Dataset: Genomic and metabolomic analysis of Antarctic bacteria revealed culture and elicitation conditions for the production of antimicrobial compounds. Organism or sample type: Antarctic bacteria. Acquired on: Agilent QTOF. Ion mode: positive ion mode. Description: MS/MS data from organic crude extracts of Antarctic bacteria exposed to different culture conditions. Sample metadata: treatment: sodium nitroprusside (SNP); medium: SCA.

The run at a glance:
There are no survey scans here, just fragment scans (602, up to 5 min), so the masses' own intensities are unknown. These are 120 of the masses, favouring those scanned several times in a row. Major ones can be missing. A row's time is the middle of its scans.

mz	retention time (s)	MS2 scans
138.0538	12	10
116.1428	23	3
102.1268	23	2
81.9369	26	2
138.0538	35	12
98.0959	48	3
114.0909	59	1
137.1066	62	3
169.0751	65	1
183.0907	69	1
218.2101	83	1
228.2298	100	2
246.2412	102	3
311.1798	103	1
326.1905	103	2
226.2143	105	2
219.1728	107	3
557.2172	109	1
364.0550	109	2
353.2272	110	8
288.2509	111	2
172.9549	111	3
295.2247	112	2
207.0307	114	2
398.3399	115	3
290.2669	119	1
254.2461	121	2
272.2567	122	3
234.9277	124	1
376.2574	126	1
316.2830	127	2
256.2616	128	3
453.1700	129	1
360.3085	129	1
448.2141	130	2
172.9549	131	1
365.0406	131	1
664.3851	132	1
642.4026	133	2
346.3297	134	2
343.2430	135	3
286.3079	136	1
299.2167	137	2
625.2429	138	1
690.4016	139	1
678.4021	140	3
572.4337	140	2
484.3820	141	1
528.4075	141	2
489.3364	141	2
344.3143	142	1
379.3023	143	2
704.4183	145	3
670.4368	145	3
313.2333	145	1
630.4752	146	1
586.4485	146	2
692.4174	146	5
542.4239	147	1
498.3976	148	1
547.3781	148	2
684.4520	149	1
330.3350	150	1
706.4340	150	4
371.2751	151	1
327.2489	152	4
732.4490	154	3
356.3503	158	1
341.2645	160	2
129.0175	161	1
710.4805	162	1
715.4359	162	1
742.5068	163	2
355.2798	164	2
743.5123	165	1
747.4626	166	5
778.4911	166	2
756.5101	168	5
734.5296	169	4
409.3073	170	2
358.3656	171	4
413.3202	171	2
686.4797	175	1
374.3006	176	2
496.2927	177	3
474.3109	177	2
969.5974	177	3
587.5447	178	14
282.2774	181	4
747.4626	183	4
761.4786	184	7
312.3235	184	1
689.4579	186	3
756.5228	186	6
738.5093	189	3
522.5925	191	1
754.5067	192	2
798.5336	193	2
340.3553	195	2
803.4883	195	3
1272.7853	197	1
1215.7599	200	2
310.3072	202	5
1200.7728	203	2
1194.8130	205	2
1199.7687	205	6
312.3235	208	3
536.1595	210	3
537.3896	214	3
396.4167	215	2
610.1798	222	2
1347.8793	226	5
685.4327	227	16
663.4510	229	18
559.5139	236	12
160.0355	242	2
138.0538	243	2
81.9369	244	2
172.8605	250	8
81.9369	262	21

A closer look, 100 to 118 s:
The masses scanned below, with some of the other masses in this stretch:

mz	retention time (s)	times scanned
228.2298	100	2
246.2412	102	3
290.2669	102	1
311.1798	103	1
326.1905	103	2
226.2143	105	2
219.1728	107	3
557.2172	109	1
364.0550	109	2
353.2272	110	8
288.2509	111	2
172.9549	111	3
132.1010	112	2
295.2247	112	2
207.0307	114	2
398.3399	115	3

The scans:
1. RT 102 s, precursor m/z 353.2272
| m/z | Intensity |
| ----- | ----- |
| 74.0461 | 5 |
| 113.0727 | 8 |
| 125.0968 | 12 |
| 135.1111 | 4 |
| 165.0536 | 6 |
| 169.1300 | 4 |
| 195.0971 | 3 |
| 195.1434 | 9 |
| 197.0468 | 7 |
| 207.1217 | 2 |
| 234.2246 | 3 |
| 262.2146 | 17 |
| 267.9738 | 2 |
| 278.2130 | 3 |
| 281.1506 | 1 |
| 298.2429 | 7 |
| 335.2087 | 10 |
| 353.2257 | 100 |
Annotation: Fragments with one fitting formula: 135.1111 C5H15N2O2+, 125.0968 C8H13O+.

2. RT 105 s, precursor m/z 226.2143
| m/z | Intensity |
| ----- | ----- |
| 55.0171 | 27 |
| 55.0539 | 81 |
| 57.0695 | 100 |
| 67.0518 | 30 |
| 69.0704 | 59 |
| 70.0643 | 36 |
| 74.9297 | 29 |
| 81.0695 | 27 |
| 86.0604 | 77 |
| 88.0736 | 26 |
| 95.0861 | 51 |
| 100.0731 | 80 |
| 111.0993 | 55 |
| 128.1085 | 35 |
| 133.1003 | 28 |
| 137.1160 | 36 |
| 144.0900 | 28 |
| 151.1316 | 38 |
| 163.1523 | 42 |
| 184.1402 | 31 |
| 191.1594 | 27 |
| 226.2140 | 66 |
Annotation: Best ion formula, uncertain: C14H28NO+.

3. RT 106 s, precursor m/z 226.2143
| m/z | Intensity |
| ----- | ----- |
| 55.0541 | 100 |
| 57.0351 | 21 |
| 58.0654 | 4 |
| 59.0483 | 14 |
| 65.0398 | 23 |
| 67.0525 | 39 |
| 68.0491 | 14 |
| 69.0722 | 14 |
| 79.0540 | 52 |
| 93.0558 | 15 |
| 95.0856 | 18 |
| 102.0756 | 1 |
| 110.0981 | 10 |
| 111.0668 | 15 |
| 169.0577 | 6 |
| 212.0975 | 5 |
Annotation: Best ion formula, uncertain: C14H28NO+. This scan alone may not settle the call. Estimated probability 0.78.
Peak assignments:
m/z 95.0856 C7H11+
m/z 79.0540 C6H7+
m/z 68.0491 C4H6N+
m/z 67.0525 C5H7+
m/z 65.0398 C5H5+
m/z 59.0483 C3H7O+
m/z 58.0654 C3H8N+
m/z 55.0541 C4H7+
Chance of each structure for C14H27NO [M+H]+:
azacyclopentadecan-2-one, O=C1CCCCCCCCCCCCCN1 22%
not listed 78%

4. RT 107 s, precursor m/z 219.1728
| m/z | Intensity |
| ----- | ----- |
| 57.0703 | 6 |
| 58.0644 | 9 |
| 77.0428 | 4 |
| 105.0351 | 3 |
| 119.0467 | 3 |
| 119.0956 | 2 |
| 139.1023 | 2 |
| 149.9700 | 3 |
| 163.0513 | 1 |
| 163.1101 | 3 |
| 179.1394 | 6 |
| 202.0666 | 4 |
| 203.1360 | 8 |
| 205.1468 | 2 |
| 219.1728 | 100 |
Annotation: Best ion formula, uncertain: C15H23O+. This scan alone may not settle the call.

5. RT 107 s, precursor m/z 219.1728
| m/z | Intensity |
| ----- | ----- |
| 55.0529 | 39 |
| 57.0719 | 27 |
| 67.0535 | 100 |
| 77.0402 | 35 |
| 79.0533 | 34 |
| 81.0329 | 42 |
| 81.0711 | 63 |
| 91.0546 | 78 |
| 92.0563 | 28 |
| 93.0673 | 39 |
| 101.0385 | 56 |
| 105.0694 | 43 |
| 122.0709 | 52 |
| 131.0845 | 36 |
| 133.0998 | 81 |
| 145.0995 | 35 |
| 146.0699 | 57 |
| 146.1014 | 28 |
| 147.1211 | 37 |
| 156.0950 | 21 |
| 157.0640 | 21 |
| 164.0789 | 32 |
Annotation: Composition C15H23O+; not identified further. Estimated probability 0.99.
Peak assignments:
m/z 145.0995 C11H13+ loss of C4H10O
m/z 133.0998 C10H13+ loss of C5H10O
m/z 131.0845 C10H11+ loss of C5H12O
m/z 105.0694 C8H9+
m/z 101.0385 C8H5+
m/z 91.0546 C7H7+
m/z 81.0711 C6H9+
m/z 81.0329 C5H5O+
m/z 79.0533 C6H7+
m/z 67.0535 C5H7+
m/z 55.0529 C4H7+

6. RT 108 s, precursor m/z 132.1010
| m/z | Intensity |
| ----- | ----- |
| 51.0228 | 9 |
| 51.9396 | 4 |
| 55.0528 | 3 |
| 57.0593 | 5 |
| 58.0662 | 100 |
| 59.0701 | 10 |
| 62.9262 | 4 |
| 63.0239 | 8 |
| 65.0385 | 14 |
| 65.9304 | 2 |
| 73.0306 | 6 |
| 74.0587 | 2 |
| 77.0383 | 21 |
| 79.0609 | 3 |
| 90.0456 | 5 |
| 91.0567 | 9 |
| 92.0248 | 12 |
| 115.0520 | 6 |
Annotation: Composition C6H14NO2+; not identified further. This scan alone may not settle the call. Estimated probability 0.98.
Peak assignments:
m/z 65.0385 C5H5+
m/z 63.0239 C5H3+
m/z 58.0662 C3H8N+ loss of C3H6O2
m/z 51.0228 C4H3+
Chance of each structure:
(2-hydroxy-3-oxopropyl)-trimethylazanium, C[N+](C)(C)CC(O)C=O as [M]+ 17%
Beta-alanine betaine, C[N+](C)(C)CCC(=O)[O-] as [M+H]+ 13%
not listed 70%

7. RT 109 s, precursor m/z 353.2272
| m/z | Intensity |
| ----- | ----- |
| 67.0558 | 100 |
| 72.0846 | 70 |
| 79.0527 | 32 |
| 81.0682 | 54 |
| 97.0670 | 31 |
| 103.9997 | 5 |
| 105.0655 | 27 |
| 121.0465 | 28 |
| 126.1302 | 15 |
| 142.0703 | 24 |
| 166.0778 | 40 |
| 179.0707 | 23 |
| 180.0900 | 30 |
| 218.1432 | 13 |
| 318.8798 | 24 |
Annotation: Best ion formula, uncertain: C18H34NaO5+. This scan alone may not settle the call. Much of the strong signal is not assigned to this ion.

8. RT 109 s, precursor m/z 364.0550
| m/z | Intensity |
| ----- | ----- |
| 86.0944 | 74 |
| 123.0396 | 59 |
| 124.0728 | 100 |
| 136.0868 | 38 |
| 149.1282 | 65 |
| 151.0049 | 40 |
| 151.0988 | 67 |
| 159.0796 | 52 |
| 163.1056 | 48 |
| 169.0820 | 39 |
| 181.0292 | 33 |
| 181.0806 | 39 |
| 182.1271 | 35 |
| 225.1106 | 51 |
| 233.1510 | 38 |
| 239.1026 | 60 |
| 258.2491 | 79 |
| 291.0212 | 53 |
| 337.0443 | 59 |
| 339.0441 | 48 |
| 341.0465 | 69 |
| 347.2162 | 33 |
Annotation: Losses from the precursor: HCN to 337.0443. Fragments with one fitting formula: 163.1056 C6H15N2O3+.

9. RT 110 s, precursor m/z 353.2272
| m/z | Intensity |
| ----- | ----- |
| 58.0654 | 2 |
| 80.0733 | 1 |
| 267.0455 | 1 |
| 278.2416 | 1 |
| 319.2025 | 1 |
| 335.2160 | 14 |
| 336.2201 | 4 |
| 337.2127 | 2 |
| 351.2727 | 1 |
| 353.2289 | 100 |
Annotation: Best ion formula, uncertain: C18H34NaO5+. This scan alone may not settle the call. Estimated probability 0.79.
Peak assignments:
m/z 353.2289 C18H34NaO5+ (precursor)
m/z 335.2160 C18H32NaO4+ loss of H2O

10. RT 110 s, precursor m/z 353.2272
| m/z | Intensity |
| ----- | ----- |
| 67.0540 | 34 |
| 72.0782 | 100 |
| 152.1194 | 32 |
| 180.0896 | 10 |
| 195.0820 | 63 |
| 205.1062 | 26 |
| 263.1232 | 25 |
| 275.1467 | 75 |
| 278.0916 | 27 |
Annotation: Best ion formula, uncertain: C18H34NaO5+. This scan alone may not settle the call. Much of the strong signal is not assigned to this ion.

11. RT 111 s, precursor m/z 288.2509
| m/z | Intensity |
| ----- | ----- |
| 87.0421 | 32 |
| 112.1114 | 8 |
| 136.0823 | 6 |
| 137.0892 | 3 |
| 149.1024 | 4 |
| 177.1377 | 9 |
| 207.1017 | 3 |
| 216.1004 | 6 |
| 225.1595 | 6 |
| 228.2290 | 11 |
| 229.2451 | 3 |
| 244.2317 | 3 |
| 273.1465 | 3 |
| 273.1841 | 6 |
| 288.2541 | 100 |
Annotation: Best ion formula, uncertain: C16H34NO3+. This scan alone may not settle the call.

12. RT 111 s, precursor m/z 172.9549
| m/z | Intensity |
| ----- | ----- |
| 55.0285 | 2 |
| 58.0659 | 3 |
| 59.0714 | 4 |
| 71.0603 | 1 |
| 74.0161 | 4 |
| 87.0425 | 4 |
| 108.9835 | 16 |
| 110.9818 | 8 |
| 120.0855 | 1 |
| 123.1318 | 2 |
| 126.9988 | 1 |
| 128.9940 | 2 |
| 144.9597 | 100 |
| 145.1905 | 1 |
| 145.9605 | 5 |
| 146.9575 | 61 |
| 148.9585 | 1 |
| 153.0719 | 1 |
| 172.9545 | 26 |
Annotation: Likely inorganic or metal-containing ion. Estimated probability 0.80.

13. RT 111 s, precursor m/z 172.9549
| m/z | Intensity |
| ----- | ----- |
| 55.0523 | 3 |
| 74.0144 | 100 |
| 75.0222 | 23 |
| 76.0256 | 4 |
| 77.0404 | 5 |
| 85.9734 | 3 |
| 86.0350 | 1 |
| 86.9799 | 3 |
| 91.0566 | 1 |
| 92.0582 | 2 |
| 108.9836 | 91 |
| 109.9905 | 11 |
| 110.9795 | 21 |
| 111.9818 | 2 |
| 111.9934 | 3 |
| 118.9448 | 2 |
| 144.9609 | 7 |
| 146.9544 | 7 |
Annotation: Best ion formula, uncertain: C7H3Cl2O+. Estimated probability 0.60.
Peak assignments:
m/z 144.9609 C6H3Cl2+ loss of CO
Chance of each structure for C7H4Cl2O2 [M+H-H2O]+:
2,6-dichlorobenzoic acid, O=C(O)c1c(Cl)cccc1Cl 45%
not listed 55%

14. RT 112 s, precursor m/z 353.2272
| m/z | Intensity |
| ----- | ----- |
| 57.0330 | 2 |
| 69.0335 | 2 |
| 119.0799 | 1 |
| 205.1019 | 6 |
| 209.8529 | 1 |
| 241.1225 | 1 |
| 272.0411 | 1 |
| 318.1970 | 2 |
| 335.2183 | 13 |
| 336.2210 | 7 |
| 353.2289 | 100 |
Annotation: Best ion formula, uncertain: C18H34NaO5+. This scan alone may not settle the call.

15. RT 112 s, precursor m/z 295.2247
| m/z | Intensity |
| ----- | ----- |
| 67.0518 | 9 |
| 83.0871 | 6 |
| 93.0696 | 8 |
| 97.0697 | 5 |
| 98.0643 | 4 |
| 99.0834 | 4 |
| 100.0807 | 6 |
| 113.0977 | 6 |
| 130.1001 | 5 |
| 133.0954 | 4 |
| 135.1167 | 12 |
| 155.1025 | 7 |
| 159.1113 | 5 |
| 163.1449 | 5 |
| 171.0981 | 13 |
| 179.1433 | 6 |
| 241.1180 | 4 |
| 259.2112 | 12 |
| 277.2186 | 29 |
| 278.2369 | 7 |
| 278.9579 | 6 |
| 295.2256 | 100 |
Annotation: Best ion formula, uncertain: C18H31O3+.

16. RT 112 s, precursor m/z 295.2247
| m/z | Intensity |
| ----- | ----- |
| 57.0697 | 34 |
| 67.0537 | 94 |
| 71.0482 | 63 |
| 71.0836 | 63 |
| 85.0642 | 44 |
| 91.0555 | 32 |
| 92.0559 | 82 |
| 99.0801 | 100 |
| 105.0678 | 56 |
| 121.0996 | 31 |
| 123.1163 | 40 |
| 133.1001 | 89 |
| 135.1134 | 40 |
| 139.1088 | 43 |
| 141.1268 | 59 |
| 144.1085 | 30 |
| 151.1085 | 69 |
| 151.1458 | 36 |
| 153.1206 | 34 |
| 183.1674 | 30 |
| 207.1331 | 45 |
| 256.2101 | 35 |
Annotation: Composition C18H31O3+; not identified further. Much of the strong signal is not assigned to this ion.

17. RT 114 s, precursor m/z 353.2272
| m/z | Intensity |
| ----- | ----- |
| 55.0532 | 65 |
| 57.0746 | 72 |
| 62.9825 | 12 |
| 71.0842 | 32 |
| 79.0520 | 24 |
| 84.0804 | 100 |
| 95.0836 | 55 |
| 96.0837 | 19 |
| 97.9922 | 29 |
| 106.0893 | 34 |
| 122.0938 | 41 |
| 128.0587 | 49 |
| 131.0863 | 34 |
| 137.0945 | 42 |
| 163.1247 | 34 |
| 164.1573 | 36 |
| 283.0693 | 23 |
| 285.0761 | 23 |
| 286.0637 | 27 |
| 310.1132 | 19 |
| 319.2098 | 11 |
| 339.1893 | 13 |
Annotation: Fragments with one fitting formula: 84.0804 C5H10N+, 71.0842 C5H11+, 55.0532 C4H7+.

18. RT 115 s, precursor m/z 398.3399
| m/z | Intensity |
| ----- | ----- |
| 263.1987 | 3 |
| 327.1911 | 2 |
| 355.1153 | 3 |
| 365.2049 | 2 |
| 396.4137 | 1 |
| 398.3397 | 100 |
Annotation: Best ion formula, uncertain: C27H44NO+.

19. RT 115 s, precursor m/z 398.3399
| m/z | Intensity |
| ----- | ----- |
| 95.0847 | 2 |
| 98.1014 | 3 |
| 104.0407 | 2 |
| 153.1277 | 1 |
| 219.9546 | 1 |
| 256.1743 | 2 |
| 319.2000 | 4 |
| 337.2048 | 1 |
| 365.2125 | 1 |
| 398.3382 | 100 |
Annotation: Composition C27H44NO+; not identified further. This scan alone may not settle the call.

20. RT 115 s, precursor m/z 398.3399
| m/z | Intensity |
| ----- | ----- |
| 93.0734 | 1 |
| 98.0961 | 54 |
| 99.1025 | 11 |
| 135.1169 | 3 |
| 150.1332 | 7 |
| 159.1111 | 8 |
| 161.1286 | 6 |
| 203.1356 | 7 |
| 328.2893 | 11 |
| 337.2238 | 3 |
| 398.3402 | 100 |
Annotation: Tentatively Solanidine, CC1CCC2C(C)C3C(CC4C5CC=C6CC(O)CCC6(C)C5CCC43C)N2C1 (C27H43NO, [M+H]+). Estimated probability 0.61. Class: Steroids and steroid derivatives.
Peak assignments:
m/z 398.3402 C27H44NO+ (precursor)
m/z 135.1169 C10H15+
m/z 98.0961 C6H12N+
Chance of each structure for C27H43NO [M+H]+:
Solanidine, CC1CCC2C(C)C3C(CC4C5CC=C6CC(O)CCC6(C)C5CCC43C)N2C1 61%
CC1CCC2C(C)C3C(CC4C5CCC6=CC(O)CCC6(C)C5CCC43C)N2C1 11%
not listed 28%

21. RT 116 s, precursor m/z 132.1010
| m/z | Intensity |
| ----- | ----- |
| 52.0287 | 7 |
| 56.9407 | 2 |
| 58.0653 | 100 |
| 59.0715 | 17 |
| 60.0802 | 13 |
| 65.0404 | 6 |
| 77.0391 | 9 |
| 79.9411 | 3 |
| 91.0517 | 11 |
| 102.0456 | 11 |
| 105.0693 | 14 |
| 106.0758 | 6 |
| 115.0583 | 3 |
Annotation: Composition C6H14NO2+; not identified further. This scan alone may not settle the call. Estimated probability 0.98.
Peak assignments:
m/z 60.0802 C3H10N+ loss of C3H4O2
m/z 58.0653 C3H8N+ loss of C3H6O2
Chance of each structure:
(2-hydroxy-3-oxopropyl)-trimethylazanium, C[N+](C)(C)CC(O)C=O as [M]+ 17%
Beta-alanine betaine, C[N+](C)(C)CCC(=O)[O-] as [M+H]+ 13%
not listed 70%

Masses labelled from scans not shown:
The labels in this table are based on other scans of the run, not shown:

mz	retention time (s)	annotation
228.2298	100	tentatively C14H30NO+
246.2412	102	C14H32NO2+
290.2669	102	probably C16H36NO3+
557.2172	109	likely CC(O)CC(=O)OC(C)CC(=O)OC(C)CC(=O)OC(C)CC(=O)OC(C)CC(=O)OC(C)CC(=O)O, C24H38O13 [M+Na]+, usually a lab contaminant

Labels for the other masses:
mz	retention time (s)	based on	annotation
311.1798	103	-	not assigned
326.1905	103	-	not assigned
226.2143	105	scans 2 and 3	tentatively C14H28NO+
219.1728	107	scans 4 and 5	tentatively C15H23O+
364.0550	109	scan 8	not assigned
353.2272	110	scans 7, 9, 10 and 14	tentatively C18H34NaO5+ (the spectrum may be mixed)
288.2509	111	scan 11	tentatively C16H34NO3+
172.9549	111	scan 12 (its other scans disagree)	probably an inorganic or metal-containing ion
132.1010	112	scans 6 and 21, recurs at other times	probably C6H14NO2+ (perhaps background, or a peak's tail)
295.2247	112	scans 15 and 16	tentatively C18H31O3+
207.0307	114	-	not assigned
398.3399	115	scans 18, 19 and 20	tentatively Solanidine, C27H43NO [M+H]+